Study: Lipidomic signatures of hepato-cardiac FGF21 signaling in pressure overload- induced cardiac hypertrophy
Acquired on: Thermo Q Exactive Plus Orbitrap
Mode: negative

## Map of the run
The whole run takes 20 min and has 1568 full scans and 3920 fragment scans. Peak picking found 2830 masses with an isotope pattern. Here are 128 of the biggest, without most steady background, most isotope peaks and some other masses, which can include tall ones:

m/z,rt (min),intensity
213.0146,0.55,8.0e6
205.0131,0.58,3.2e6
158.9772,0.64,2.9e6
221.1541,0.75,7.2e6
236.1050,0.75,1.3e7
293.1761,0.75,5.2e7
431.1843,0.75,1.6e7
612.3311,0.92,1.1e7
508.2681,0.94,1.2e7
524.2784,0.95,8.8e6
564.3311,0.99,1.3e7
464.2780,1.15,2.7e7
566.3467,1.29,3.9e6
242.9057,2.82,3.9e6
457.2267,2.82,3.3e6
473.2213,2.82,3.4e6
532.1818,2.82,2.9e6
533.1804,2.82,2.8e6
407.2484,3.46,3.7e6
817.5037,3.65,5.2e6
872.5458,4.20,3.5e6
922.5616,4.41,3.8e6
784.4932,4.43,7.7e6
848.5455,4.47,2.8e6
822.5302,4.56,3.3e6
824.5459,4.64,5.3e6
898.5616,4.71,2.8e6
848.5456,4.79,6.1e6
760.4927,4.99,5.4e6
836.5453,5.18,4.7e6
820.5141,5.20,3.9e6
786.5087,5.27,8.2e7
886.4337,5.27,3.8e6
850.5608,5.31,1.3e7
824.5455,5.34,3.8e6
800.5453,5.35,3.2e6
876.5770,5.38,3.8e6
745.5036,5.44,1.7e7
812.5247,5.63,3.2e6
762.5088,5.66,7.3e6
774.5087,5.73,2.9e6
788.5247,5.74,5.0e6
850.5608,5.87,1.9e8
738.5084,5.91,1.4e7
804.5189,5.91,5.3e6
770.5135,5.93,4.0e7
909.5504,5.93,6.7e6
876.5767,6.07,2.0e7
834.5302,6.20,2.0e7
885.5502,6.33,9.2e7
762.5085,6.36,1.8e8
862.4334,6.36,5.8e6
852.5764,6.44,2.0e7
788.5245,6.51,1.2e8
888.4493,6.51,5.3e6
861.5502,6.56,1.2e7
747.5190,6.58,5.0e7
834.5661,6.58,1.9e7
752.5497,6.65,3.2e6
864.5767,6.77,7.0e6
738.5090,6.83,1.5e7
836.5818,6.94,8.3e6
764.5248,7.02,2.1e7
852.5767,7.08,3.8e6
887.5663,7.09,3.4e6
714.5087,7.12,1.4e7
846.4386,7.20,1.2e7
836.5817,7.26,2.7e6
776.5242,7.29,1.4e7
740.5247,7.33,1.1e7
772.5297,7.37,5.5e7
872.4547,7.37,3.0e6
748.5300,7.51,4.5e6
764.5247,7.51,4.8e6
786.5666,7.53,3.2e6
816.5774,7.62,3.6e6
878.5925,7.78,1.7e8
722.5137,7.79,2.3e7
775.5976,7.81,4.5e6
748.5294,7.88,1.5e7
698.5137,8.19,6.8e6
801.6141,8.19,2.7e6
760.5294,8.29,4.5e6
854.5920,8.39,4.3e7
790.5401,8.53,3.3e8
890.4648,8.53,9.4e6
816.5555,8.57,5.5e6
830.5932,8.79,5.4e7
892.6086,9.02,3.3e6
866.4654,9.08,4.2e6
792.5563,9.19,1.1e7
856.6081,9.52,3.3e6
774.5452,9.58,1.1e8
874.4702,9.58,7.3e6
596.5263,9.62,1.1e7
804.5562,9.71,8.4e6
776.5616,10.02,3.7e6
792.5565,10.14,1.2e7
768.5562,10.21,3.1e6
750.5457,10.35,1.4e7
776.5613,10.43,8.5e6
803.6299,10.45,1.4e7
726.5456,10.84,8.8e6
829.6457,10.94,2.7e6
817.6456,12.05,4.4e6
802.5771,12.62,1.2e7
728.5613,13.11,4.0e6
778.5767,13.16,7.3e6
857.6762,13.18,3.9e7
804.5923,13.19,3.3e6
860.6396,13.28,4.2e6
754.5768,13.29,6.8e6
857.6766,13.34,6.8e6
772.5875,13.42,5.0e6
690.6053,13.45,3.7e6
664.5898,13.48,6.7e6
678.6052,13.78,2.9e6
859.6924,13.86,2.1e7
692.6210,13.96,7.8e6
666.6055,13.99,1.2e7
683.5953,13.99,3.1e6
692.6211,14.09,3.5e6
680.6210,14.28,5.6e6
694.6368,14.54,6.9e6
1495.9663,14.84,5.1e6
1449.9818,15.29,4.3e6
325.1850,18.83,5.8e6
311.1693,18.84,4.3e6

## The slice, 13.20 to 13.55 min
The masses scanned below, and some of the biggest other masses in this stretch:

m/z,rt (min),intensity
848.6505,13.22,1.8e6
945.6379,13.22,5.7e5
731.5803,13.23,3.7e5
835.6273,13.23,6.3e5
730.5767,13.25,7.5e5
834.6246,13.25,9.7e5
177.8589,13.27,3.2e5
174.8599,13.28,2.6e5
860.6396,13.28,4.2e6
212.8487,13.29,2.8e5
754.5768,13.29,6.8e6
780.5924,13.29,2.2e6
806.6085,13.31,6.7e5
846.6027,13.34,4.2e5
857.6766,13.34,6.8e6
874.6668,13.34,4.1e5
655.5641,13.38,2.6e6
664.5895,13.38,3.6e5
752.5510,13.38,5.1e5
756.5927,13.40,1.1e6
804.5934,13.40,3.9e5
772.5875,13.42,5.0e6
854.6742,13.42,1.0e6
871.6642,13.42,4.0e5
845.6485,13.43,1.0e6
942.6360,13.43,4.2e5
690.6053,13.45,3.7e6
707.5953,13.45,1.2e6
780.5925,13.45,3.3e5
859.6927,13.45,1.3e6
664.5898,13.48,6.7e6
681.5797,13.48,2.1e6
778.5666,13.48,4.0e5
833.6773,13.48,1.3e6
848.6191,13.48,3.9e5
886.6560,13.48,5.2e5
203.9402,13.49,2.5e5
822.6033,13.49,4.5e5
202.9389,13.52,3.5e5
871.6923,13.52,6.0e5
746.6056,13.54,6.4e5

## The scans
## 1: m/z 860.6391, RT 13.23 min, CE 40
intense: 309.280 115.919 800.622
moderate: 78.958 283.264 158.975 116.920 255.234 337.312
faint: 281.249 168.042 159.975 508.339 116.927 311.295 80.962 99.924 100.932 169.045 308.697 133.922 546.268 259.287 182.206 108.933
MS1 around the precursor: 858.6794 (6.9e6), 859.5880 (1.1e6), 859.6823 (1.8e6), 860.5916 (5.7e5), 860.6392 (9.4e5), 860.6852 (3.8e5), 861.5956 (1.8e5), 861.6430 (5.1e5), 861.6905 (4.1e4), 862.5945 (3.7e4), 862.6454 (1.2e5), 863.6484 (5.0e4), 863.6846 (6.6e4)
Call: Likely formula C46H90NO8P ([M+HCOO]-, ion C47H91NO10P-). The spectrum may be mixed.

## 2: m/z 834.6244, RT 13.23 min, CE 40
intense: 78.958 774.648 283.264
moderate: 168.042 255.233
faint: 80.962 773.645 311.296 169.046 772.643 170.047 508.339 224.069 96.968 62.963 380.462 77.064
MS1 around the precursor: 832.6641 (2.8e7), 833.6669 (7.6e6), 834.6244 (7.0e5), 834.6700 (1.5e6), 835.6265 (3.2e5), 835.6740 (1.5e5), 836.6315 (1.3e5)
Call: Best ion formula, uncertain: C45H89NO10P-. The spectrum may be mixed.

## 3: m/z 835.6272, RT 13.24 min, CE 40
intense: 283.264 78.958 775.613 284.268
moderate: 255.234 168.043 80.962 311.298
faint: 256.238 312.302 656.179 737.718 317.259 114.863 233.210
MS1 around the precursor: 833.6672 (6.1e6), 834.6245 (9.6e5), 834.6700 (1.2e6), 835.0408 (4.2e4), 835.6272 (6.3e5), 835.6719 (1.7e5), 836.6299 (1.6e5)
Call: Best ion formula, uncertain: C45H89NO10P-. The selected precursor is its M+1 isotope peak.

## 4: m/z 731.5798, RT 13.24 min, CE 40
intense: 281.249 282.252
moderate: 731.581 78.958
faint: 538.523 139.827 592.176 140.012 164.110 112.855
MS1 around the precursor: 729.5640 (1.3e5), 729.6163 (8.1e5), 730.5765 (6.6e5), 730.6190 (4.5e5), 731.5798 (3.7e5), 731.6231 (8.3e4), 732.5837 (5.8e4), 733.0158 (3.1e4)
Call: Composition C41H81NO7P-; not identified further. The selected precursor is its M+1 isotope peak.

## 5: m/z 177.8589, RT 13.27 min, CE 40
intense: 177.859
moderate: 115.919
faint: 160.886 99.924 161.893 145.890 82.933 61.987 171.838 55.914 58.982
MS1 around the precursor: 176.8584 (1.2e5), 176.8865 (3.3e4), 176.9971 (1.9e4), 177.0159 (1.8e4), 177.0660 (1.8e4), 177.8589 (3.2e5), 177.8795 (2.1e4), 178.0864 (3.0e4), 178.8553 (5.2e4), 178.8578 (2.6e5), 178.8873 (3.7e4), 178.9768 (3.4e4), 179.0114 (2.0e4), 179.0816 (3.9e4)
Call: Likely inorganic or metal-containing ion. Estimated probability 0.80.

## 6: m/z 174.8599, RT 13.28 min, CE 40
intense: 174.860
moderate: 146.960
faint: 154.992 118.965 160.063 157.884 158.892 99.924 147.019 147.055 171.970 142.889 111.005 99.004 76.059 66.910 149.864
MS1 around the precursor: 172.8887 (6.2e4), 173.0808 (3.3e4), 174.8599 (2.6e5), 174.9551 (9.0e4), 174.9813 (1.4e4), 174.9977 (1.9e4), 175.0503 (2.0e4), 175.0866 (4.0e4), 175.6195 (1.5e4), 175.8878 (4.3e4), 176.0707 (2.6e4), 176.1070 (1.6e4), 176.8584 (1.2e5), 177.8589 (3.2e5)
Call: Likely inorganic or metal-containing ion. Estimated probability 0.80.

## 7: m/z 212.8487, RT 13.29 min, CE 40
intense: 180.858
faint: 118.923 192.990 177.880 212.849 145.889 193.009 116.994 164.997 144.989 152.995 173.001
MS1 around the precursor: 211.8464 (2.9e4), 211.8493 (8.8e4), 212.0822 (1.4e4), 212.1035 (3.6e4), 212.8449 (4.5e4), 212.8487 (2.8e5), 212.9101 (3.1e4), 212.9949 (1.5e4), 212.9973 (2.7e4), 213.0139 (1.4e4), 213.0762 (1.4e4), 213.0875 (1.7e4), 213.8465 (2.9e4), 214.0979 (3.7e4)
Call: Likely inorganic or metal-containing ion. Estimated probability 0.80.

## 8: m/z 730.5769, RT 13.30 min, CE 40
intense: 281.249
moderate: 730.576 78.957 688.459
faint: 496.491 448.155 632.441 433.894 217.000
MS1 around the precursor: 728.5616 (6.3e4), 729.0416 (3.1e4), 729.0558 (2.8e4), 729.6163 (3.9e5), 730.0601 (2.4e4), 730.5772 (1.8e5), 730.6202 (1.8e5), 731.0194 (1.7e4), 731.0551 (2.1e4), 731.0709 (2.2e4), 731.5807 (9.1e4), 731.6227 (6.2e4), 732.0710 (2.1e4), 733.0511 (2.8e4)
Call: Likely formula C41H82NO7P ([M-H]-, ion C41H81NO7P-). Estimated probability 0.81. Likely class: Glycerophospholipids. The spectrum may be mixed.
Annotated peaks: m/z 730.576 C41H81NO7P- (precursor); m/z 281.249 C18H33O2-

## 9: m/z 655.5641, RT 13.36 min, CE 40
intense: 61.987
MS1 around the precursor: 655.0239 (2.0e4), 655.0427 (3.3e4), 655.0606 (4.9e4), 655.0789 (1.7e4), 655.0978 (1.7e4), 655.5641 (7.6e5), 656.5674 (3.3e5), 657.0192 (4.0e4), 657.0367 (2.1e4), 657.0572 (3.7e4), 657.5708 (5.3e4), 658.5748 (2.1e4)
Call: Best ion formula, uncertain: C38H75N2O6-. This ion alone may not settle the call. Much of the strong signal is not assigned to this ion.

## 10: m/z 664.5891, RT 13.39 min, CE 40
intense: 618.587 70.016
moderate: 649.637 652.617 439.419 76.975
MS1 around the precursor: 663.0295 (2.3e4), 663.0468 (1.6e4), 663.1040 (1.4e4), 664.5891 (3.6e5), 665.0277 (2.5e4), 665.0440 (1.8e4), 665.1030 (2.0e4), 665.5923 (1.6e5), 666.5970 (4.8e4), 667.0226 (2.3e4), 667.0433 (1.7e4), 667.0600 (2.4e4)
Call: Best ion formula, uncertain: C41H78NO5-. Much of the strong signal is not assigned to this ion.

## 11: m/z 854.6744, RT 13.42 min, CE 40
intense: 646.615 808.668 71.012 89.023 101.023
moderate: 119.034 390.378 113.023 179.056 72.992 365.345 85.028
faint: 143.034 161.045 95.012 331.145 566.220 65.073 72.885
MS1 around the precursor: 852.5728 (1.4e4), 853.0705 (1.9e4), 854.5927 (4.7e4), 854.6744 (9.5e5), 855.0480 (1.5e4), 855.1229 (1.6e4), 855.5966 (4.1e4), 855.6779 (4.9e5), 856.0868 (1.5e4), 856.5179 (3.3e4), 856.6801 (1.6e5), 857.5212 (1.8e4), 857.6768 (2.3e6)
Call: Composition C49H92NO10-; not identified further.

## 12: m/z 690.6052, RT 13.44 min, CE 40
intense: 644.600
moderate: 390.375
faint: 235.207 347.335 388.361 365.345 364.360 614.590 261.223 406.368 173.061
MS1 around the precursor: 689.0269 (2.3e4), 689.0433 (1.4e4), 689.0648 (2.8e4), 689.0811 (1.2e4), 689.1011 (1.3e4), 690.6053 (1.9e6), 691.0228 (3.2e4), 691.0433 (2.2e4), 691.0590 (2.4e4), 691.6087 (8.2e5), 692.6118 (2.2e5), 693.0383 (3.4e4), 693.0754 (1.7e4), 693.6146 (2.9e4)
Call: Composition C43H80NO5-; not identified further.

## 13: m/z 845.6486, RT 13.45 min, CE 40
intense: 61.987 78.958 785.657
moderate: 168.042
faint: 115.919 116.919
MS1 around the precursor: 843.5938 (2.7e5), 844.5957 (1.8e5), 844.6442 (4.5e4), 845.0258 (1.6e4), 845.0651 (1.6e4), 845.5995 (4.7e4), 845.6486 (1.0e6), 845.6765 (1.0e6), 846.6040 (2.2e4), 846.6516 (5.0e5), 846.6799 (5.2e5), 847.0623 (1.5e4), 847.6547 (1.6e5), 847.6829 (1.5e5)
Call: Best ion formula, uncertain: C47H91NO9P-. The selected precursor is its M+1 isotope peak. The spectrum may be mixed.

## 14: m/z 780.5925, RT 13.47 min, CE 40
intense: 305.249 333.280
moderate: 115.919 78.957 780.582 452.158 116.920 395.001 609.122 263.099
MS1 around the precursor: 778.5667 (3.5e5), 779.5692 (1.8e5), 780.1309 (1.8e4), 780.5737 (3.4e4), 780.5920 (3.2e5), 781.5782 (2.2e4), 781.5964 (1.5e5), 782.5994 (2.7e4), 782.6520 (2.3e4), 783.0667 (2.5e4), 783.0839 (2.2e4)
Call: A weak lead: PE O-40:4, C45H84NO7P, [M-H]-. Estimated probability 0.52.
Annotated peaks: m/z 780.582 C45H83NO7P- (precursor); m/z 333.280 C22H37O2-; m/z 305.249 C20H33O2-

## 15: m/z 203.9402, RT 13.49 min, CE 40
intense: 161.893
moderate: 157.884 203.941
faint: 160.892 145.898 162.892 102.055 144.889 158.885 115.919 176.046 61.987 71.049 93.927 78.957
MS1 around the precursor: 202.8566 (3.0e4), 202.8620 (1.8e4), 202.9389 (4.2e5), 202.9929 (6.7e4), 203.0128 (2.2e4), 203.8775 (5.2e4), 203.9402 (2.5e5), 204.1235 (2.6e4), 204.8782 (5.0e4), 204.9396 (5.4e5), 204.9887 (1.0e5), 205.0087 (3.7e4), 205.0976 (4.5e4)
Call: Likely inorganic or metal-containing ion. Estimated probability 0.80.

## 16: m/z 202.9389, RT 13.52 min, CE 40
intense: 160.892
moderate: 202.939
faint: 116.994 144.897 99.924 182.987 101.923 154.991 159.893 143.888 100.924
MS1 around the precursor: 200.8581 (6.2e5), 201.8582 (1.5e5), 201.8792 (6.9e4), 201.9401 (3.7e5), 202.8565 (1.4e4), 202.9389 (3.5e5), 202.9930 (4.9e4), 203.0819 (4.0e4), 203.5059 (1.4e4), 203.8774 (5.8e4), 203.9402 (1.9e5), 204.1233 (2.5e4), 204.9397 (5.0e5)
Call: Likely inorganic or metal-containing ion. Estimated probability 0.80.

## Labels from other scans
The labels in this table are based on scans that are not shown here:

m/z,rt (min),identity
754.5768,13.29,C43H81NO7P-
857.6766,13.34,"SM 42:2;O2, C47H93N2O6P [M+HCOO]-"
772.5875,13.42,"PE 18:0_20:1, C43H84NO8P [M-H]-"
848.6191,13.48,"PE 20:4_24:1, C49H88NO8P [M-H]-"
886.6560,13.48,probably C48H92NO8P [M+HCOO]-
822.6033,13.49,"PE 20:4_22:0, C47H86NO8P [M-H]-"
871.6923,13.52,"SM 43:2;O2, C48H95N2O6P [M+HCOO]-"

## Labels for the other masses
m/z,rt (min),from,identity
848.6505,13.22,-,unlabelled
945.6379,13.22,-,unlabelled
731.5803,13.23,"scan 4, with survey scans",probably an isotope peak of 730.5767
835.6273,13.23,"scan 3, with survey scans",probably an isotope peak of 834.6246
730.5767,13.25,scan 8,probably C41H82NO7P [M-H]- (the spectrum may be mixed)
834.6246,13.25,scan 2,tentatively C45H89NO10P- (the spectrum may be mixed)
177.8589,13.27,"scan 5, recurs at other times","probably an inorganic or metal-containing ion (perhaps background, or a peak's tail)"
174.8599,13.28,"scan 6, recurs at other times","probably an inorganic or metal-containing ion (perhaps background, or a peak's tail)"
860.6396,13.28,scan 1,probably C46H90NO8P [M+HCOO]- (the spectrum may be mixed)
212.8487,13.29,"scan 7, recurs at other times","probably an inorganic or metal-containing ion (perhaps background, or a peak's tail)"
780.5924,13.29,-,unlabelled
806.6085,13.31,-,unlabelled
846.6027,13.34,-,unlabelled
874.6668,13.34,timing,probably [M+NO3]- of the molecule that gives 857.6766 (SM 42:2;O2)
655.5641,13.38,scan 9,tentatively C38H75N2O6- (the spectrum may be mixed)
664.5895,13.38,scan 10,tentatively C41H78NO5- (the spectrum may be mixed)
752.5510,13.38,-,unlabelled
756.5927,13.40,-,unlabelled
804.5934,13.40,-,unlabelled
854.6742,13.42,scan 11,probably C49H92NO10-
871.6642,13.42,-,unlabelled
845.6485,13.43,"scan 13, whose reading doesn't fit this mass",unlabelled
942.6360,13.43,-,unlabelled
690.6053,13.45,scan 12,probably C43H80NO5-
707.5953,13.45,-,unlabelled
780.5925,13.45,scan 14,"tentatively PE O-40:4, C45H84NO7P [M-H]-"
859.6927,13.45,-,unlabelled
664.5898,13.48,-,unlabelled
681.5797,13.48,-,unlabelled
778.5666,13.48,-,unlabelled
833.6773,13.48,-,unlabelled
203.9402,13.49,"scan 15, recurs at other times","probably an inorganic or metal-containing ion (perhaps background, or a peak's tail)"
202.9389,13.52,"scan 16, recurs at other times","probably an inorganic or metal-containing ion (perhaps background, or a peak's tail)"
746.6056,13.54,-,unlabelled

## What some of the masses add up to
- At 13.34 min, 2 masses probably come from one molecule, SM 42:2;O2 (C47H93N2O6P): 857.6766 [M+HCOO]- and 874.6668 [M+NO3]-.